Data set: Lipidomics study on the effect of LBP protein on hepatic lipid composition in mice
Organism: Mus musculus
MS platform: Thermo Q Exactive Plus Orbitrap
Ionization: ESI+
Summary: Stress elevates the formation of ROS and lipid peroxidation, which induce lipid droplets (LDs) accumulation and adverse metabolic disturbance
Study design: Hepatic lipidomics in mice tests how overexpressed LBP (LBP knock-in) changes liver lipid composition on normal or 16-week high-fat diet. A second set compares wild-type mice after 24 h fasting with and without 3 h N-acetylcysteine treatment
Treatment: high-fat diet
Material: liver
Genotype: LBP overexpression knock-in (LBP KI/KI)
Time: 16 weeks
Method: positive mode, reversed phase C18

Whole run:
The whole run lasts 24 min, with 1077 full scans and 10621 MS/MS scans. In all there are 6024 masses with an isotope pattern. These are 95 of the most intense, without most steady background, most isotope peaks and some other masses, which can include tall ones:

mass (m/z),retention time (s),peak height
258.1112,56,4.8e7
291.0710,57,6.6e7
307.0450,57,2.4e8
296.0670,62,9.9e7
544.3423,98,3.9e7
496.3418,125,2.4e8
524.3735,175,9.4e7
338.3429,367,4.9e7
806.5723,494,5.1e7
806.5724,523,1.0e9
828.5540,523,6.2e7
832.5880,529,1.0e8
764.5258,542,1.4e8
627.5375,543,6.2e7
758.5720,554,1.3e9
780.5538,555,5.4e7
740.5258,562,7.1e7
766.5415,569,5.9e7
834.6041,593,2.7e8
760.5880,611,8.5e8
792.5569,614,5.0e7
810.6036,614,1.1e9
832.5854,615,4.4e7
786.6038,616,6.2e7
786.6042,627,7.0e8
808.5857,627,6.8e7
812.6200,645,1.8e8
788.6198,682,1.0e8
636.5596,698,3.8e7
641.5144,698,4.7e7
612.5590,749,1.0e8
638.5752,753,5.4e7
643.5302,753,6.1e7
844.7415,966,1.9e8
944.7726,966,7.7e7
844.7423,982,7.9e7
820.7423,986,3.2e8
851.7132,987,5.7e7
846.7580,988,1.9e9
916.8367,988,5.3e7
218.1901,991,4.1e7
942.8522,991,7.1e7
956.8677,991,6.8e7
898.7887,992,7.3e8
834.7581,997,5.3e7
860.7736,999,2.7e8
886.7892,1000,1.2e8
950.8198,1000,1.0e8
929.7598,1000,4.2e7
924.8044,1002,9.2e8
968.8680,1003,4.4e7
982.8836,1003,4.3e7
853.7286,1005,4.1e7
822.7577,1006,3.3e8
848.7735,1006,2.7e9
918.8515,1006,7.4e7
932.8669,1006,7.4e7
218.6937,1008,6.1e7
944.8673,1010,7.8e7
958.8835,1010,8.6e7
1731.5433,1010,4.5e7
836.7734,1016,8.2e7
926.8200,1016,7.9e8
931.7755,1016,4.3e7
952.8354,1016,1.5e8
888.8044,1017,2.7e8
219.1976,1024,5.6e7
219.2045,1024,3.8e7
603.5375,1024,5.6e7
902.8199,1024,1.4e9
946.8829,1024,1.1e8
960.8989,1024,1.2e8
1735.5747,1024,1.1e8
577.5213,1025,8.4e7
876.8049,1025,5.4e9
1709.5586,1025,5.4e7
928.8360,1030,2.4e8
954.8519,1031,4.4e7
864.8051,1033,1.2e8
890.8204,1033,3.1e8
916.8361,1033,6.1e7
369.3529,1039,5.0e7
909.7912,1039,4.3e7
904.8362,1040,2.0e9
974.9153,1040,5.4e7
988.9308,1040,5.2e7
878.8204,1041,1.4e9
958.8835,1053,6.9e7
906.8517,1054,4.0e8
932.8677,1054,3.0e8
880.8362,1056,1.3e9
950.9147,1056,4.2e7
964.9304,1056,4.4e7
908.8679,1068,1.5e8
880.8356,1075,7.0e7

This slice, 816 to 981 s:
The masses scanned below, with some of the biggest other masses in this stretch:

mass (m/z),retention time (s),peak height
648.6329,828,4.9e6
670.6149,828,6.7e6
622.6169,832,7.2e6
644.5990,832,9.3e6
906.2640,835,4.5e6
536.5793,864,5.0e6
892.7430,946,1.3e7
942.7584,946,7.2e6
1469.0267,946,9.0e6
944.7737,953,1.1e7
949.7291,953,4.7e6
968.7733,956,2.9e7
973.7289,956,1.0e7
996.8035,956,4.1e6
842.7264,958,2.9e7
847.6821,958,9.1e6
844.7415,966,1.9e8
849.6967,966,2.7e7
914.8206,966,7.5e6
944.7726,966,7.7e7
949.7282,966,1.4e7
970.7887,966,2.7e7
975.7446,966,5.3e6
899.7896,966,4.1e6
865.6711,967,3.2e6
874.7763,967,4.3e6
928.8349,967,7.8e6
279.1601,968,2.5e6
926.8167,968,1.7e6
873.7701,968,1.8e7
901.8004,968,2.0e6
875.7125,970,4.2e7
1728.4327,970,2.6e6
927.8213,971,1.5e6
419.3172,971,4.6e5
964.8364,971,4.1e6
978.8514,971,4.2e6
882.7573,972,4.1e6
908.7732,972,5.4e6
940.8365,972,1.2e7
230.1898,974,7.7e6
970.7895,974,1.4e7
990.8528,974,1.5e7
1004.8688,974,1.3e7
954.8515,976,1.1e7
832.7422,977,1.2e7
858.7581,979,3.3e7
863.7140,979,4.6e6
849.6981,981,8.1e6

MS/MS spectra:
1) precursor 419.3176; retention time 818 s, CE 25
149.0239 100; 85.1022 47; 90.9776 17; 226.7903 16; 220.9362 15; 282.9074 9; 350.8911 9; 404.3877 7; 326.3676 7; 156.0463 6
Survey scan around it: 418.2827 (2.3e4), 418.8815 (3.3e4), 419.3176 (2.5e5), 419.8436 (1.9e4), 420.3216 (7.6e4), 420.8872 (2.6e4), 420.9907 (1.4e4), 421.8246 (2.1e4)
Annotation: Ion C26H43O4+, likely [M+H]+ of C26H42O4; structure open. (p = 0.72). Likely class: Benzene and substituted derivatives. This scan alone may not settle the call.
Ranked candidates for C26H42O4 [M+H]+: Diisononyl phthalate, CC(C)CCCCCCOC(=O)c1ccccc1C(=O)OCCCCCCC(C)C (0.25) | Dinonyl phthalate, CCCCCCCCCOC(=O)c1ccccc1C(=O)OCCCCCCCCC (0.08) | Octyl decyl phthalate, CCCCCCCCCCOC(=O)c1ccccc1C(=O)OCCCCCCCC (0.07) | Bis(3,5,5-trimethylhexyl) phthalate, CC(CCOC(=O)c1ccccc1C(=O)OCCC(C)CC(C)(C)C)CC(C)(C)C (0.07) | something else (0.53)
Annotated peaks: 85.1022 C6H13+ | 149.0239 C8H5O3+

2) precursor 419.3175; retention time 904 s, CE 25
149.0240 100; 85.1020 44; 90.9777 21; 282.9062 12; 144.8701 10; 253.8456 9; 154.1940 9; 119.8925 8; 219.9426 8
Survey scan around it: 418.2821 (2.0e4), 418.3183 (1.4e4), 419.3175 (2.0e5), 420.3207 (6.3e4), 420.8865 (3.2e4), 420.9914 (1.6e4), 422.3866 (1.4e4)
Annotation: Likely Diisononyl phthalate, CC(C)CCCCCCOC(=O)c1ccccc1C(=O)OCCCCCCC(C)C or a close isomer (C26H42O4, [M+H]+). (p = 0.76). Likely class: Benzene and substituted derivatives. This scan alone may not settle the call.
Ranked candidates for C26H42O4 [M+H]+: Diisononyl phthalate, CC(C)CCCCCCOC(=O)c1ccccc1C(=O)OCCCCCCC(C)C (0.35) | Dinonyl phthalate, CCCCCCCCCOC(=O)c1ccccc1C(=O)OCCCCCCCCC (0.07) | Octyl decyl phthalate, CCCCCCCCCCOC(=O)c1ccccc1C(=O)OCCCCCCCC (0.06) | bis(2-ethylheptyl) benzene-1,2-dicarboxylate, CCCCCC(CC)COC(=O)c1ccccc1C(=O)OCC(CC)CCCCC (0.03) | something else (0.49)
Annotated peaks: 85.1020 C6H13+ | 149.0240 C8H5O3+

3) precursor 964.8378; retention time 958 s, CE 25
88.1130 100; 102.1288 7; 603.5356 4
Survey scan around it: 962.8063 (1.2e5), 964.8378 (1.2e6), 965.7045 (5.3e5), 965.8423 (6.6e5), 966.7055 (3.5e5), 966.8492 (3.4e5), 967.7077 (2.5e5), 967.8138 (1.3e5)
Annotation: Best ion formula, uncertain: C62H110NO6+. This scan alone may not settle the call. (p = 0.71).
Annotated peaks: 88.1130 C5H14N+ | 102.1288 C6H16N+

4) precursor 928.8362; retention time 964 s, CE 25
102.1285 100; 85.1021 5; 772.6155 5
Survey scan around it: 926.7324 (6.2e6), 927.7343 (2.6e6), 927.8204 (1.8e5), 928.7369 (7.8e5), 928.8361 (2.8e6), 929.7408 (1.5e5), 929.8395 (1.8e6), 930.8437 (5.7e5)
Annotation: Best ion formula, uncertain: C59H110NO6+. (p = 0.90). Likely class: Glycerolipids.
Annotated peaks: 85.1021 C6H13+

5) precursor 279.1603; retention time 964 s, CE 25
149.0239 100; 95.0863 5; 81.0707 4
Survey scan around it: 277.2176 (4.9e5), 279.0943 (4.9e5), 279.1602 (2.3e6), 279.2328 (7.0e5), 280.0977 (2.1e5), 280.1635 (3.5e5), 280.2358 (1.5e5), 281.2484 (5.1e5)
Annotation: Ion C16H23O4+, likely [M+H]+ of C16H22O4; structure open. (p = 0.98). Likely class: Benzene and substituted derivatives.
Annotated peaks: 81.0707 C6H9+ | 95.0863 C7H11+ | 149.0239 C8H5O3+

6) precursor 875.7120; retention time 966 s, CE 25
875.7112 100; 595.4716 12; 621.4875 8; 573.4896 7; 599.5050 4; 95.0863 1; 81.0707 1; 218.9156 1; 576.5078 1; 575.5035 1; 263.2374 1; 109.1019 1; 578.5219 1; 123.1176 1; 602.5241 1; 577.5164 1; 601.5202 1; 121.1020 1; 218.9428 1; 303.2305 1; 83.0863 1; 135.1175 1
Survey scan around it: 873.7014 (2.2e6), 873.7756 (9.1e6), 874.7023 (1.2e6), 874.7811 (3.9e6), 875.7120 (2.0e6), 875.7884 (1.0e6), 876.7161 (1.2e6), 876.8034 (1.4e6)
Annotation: Fragments with one fitting formula: 123.1176 C9H15+, 109.1019 C8H13+, 95.0863 C7H11+, 81.0707 C6H9+. Formula: undetermined. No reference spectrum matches.

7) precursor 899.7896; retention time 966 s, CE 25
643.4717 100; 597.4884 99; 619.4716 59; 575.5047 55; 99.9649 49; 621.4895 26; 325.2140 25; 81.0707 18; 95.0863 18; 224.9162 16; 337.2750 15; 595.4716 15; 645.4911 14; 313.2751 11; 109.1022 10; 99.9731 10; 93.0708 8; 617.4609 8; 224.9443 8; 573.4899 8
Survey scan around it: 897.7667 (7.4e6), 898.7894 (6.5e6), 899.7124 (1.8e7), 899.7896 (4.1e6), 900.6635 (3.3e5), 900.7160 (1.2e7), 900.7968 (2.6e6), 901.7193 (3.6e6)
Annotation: Best ion formula, uncertain: C57H104NO6+. The selected precursor is its M+1 isotope peak. The spectrum may be mixed.

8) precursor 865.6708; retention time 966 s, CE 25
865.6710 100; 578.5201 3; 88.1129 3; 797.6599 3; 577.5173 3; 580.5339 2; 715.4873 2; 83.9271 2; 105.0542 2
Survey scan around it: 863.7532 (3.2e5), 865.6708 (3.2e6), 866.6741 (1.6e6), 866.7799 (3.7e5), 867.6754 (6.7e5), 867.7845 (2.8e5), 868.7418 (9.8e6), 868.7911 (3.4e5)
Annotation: Ion formula C53H94KO6+; adduct and structure open. This ion alone may not settle the call.

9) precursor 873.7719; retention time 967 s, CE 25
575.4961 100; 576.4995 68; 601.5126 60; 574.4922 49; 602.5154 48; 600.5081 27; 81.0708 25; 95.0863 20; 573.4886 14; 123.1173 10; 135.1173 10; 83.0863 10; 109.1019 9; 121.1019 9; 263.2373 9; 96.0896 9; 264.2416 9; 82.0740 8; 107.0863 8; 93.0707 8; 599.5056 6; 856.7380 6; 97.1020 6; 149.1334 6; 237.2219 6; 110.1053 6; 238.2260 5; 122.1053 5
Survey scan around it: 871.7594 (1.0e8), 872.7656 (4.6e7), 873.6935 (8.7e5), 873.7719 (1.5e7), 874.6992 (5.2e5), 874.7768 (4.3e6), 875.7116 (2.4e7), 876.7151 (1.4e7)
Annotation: Ion formula C54H101N2O6+; adduct and structure open. This ion alone may not settle the call. (p = 0.91).
Annotated peaks: 81.0708 C6H9+ | 83.0863 C6H11+ | 93.0707 C7H9+ | 95.0863 C7H11+ | 97.1020 C7H13+ | 107.0863 C8H11+ | 109.1019 C8H13+ | 123.1173 C9H15+ | 135.1173 C10H15+ | 149.1334 C11H17+ | 573.4886 C32H65N2O6+ | 575.4961 C36H65NO4+• | 599.5056 C34H67N2O6+ | 601.5126 C38H67NO4+•

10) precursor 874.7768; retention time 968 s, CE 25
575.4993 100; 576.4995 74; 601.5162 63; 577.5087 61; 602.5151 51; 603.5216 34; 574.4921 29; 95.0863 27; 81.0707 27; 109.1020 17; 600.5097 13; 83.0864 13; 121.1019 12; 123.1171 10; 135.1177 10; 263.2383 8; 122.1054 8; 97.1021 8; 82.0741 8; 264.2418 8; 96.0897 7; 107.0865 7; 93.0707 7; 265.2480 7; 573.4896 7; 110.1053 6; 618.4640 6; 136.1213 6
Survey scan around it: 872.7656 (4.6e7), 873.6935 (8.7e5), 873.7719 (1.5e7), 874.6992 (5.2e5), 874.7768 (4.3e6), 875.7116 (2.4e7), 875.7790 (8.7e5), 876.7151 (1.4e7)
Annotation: Best ion formula, uncertain: C55H102NO6+. The selected precursor is its M+2 isotope peak.

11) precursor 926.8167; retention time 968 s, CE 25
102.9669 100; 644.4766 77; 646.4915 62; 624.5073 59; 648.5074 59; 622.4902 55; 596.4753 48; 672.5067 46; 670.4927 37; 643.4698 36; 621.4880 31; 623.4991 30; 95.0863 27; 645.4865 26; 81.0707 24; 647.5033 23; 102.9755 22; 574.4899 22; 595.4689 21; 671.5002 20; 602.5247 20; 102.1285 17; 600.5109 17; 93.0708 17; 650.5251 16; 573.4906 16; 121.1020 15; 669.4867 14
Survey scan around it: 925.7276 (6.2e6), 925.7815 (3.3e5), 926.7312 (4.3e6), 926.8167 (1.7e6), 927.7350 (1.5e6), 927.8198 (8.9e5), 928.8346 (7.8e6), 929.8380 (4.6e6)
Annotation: Best ion formula, uncertain: C59H108NO6+. This scan alone may not settle the call. The spectrum may be mixed.

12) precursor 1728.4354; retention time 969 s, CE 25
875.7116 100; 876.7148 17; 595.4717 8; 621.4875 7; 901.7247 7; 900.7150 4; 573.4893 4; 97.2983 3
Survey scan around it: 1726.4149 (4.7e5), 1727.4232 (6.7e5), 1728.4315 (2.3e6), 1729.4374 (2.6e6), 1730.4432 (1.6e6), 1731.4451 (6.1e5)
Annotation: Ion formula C110H192NaO12+; adduct and structure open. This ion alone may not settle the call. Some main peaks are unassigned, so the spectrum may be mixed.

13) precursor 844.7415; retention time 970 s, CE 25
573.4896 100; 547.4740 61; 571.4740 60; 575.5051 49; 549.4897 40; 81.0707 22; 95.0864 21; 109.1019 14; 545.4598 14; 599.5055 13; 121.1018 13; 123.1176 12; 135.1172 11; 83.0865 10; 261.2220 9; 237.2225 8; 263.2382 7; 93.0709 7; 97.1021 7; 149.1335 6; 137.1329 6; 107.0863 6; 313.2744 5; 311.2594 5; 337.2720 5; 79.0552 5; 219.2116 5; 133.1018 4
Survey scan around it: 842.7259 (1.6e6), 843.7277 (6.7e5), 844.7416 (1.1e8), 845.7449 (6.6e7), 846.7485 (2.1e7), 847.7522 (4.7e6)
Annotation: Comes out with scan 8, and together they fit one molecule, C53H94O6, as [M+K]+ there and [M+NH4]+ here. triacylglycerol; TG 50:4; C53H94O6; [M+NH4]+.
Annotated peaks: 79.0552 C6H7+ | 81.0707 C6H9+ | 83.0865 C6H11+ | 93.0709 C7H9+ | 95.0864 C7H11+ | 97.1021 C7H13+ | 107.0863 C8H11+ | 109.1019 C8H13+ | 123.1176 C9H15+ | 133.1018 C10H13+ | 135.1172 C10H15+ | 137.1329 C10H17+ | 149.1335 C11H17+ | 219.2116 C16H27+ | 237.2225 C16H29O+ | 263.2382 C18H31O+ | 545.4598 C35H61O4+

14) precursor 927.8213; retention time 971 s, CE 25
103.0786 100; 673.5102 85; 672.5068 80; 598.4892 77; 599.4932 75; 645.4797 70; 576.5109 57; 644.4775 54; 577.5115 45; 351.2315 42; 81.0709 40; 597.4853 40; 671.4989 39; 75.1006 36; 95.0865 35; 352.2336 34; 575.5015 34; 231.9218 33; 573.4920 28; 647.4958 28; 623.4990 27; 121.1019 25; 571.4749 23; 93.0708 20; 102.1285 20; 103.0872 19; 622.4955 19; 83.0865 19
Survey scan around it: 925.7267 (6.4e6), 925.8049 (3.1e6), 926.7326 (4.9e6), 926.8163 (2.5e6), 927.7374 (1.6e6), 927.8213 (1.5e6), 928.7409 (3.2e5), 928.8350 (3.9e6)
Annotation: Best ion formula, uncertain: C59H108NO6+. The selected precursor is its M+1 isotope peak. The spectrum may be mixed.

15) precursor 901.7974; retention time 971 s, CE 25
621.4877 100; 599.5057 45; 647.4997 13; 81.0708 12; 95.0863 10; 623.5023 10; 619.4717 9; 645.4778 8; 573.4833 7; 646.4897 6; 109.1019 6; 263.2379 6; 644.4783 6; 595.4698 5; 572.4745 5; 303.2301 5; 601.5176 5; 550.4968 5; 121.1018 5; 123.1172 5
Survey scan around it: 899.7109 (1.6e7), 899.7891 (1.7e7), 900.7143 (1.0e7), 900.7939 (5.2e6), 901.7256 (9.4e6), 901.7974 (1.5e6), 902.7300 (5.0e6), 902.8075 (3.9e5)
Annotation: Best ion formula, uncertain: C56H105N2O6+. This ion alone may not settle the call. (p = 0.82) The spectrum may be mixed.
Annotated peaks: 81.0708 C6H9+ | 95.0863 C7H11+ | 109.1019 C8H13+ | 123.1172 C9H15+ | 303.2301 C15H31N2O4+ | 599.5057 C34H67N2O6+ | 619.4717 C36H63N2O6+ | 621.4877 C36H65N2O6+ | 623.5023 C36H67N2O6+

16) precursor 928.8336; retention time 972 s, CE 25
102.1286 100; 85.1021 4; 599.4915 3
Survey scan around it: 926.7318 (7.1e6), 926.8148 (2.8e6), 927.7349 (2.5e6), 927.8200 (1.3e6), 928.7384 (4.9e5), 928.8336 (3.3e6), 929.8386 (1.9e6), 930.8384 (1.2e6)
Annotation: Best ion formula, uncertain: C59H110NO6+. This scan alone may not settle the call. (p = 0.74)

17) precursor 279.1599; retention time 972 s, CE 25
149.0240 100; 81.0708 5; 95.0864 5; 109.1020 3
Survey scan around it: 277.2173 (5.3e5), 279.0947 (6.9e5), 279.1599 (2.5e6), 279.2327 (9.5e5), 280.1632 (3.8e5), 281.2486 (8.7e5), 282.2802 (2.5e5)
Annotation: Ion C16H23O4+, likely [M+H]+ of C16H22O4; structure open. (p = 0.98). Likely class: Benzene and substituted derivatives.
Annotated peaks: 81.0708 C6H9+ | 95.0864 C7H11+ | 149.0240 C8H5O3+

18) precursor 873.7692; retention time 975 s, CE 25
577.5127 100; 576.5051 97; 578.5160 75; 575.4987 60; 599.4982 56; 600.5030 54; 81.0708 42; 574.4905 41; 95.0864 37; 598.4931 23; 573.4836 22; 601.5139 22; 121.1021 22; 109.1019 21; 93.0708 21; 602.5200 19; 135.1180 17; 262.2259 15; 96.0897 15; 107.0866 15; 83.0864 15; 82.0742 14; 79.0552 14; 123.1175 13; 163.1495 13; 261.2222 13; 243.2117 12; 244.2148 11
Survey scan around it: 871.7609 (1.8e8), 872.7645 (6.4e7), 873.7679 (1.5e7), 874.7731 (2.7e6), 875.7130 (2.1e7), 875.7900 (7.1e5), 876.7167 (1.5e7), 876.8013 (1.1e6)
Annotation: Ion formula C54H101N2O6+; adduct and structure open. This ion alone may not settle the call. (p = 0.95).
Annotated peaks: 79.0552 C6H7+ | 81.0708 C6H9+ | 83.0864 C6H11+ | 93.0708 C7H9+ | 95.0864 C7H11+ | 107.0866 C8H11+ | 109.1019 C8H13+ | 123.1175 C9H15+ | 135.1180 C10H15+ | 163.1495 C12H19+ | 576.5051 C36H66NO4+ | 577.5127 C36H67NO4+• | 599.4982 C38H65NO4+• | 600.5030 C38H66NO4+ | 601.5139 C38H67NO4+• | 602.5200 C38H68NO4+

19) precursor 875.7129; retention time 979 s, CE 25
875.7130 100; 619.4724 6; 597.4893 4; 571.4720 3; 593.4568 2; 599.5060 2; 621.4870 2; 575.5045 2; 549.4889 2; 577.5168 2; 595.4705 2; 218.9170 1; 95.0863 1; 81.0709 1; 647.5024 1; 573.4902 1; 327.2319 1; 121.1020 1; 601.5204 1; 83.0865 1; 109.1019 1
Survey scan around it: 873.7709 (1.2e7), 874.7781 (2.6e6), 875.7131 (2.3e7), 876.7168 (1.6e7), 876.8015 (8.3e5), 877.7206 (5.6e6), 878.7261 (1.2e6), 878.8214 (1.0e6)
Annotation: Ion C55H96NaO6+, likely [M+Na]+ of C55H96O6; structure open. (p = 0.92).
Annotated peaks: 81.0709 C6H9+ | 83.0865 C6H11+ | 95.0863 C7H11+ | 109.1019 C8H13+ | 327.2319 C20H32NaO2+ | 549.4889 C33H66NaO4+ | 573.4902 C35H66NaO4+ | 575.5045 C35H68NaO4+ | 593.4568 C37H62NaO4+ | 597.4893 C37H66NaO4+ | 601.5204 C37H70NaO4+ | 619.4724 C39H64NaO4+ | 875.7130 C55H96NaO6+ (precursor)

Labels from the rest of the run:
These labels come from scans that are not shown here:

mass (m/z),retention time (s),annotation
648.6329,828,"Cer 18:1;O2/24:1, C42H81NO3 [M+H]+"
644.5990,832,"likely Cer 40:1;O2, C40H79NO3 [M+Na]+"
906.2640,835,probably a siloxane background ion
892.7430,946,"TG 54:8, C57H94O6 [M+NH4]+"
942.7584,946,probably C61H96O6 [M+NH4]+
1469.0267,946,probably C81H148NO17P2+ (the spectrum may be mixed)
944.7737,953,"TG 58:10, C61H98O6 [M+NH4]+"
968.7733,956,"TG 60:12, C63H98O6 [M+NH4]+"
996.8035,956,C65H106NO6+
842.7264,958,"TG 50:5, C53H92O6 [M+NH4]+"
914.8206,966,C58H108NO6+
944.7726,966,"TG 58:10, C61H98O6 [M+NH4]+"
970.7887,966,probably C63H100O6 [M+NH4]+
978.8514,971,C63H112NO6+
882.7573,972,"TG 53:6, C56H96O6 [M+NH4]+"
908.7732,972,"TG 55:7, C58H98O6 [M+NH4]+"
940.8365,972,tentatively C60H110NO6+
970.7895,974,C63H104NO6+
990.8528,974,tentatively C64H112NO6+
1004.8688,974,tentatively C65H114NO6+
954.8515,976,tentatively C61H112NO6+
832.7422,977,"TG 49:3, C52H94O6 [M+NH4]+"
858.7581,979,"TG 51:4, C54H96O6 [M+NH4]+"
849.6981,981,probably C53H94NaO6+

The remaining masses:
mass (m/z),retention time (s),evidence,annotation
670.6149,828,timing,probably [M+Na]+ of the molecule that gives 648.6329 (Cer 18:1;O2/24:1)
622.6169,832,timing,probably [M+H]+ of the molecule that gives 644.5990 (likely Cer 40:1;O2)
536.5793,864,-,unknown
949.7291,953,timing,probably [M+Na]+ of the molecule that gives 944.7737 (TG 58:10)
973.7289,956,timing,probably [M+Na]+ of the molecule that gives 968.7733 (TG 60:12)
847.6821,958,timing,probably [M+Na]+ of the molecule that gives 842.7264 (TG 50:5)
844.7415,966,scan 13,"TG 50:4, C53H94O6 [M+NH4]+"
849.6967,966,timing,probably [M+Na]+ of the molecule that gives 844.7415 (TG 50:4)
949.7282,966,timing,probably [M+Na]+ of the molecule that gives 944.7726 (TG 58:10)
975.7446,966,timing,probably [M+Na]+ of the molecule that gives 970.7887 (C63H100O6)
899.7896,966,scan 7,perhaps an isotope peak of C57H104NO6+
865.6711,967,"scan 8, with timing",probably [M+K]+ of the molecule that gives 844.7415 (TG 50:4)
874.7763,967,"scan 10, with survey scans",probably an isotope peak of 870.7576
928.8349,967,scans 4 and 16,tentatively C59H110NO6+
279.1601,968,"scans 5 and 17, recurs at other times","probably C16H22O4 [M+H]+ (perhaps background, or a peak's tail)"
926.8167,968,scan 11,tentatively C59H108NO6+ (the spectrum may be mixed)
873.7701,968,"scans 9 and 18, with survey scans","probably an isotope peak of 870.7576, and not the ion that its scan alone suggests"
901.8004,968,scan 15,tentatively C56H105N2O6+ (the spectrum may be mixed)
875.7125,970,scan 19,probably C55H96O6 [M+Na]+
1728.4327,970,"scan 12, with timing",probably [2M+Na]+ of the molecule that gives 875.7125 (C55H96O6)
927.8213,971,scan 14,perhaps an isotope peak of C59H108NO6+
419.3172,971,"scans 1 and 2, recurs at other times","likely Diisononyl phthalate or an isomer, C26H42O4 [M+H]+, usually a lab contaminant (perhaps background, or a peak's tail)"
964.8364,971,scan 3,tentatively C62H110NO6+
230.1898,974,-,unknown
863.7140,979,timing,probably [M+Na]+ of the molecule that gives 858.7581 (TG 51:4)

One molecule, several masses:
- At 828 s, 2 masses probably come from one molecule, Cer 18:1;O2/24:1 (C42H81NO3): 648.6329 [M+H]+ and 670.6149 [M+Na]+.
- At 832 s, 2 masses probably come from one molecule, likely Cer 40:1;O2 (C40H79NO3): 644.5990 [M+Na]+ and 622.6169 [M+H]+.
- At 953 s, 2 masses probably come from one molecule, TG 58:10 (C61H98O6): 944.7737 [M+NH4]+ and 949.7291 [M+Na]+.
- At 956 s, 2 masses probably come from one molecule, TG 60:12 (C63H98O6): 968.7733 [M+NH4]+ and 973.7289 [M+Na]+.
- At 958 s, 2 masses probably come from one molecule, TG 50:5 (C53H92O6): 842.7264 [M+NH4]+ and 847.6821 [M+Na]+.
- At 966 s, 3 masses probably come from one molecule, TG 50:4 (C53H94O6): 844.7415 [M+NH4]+, 849.6967 [M+Na]+ and 865.6711 [M+K]+.
- At 966 s, 2 masses probably come from one molecule, TG 58:10 (C61H98O6): 944.7726 [M+NH4]+ and 949.7282 [M+Na]+.
- At 966 s, 2 masses probably come from one molecule, C63H100O6: 970.7887 [M+NH4]+ and 975.7446 [M+Na]+.
- At 970 s, 2 masses probably come from one molecule, C55H96O6: 875.7125 [M+Na]+ and 1728.4327 [2M+Na]+.
- At 979 s, 2 masses probably come from one molecule, TG 51:4 (C54H96O6): 858.7581 [M+NH4]+ and 863.7140 [M+Na]+.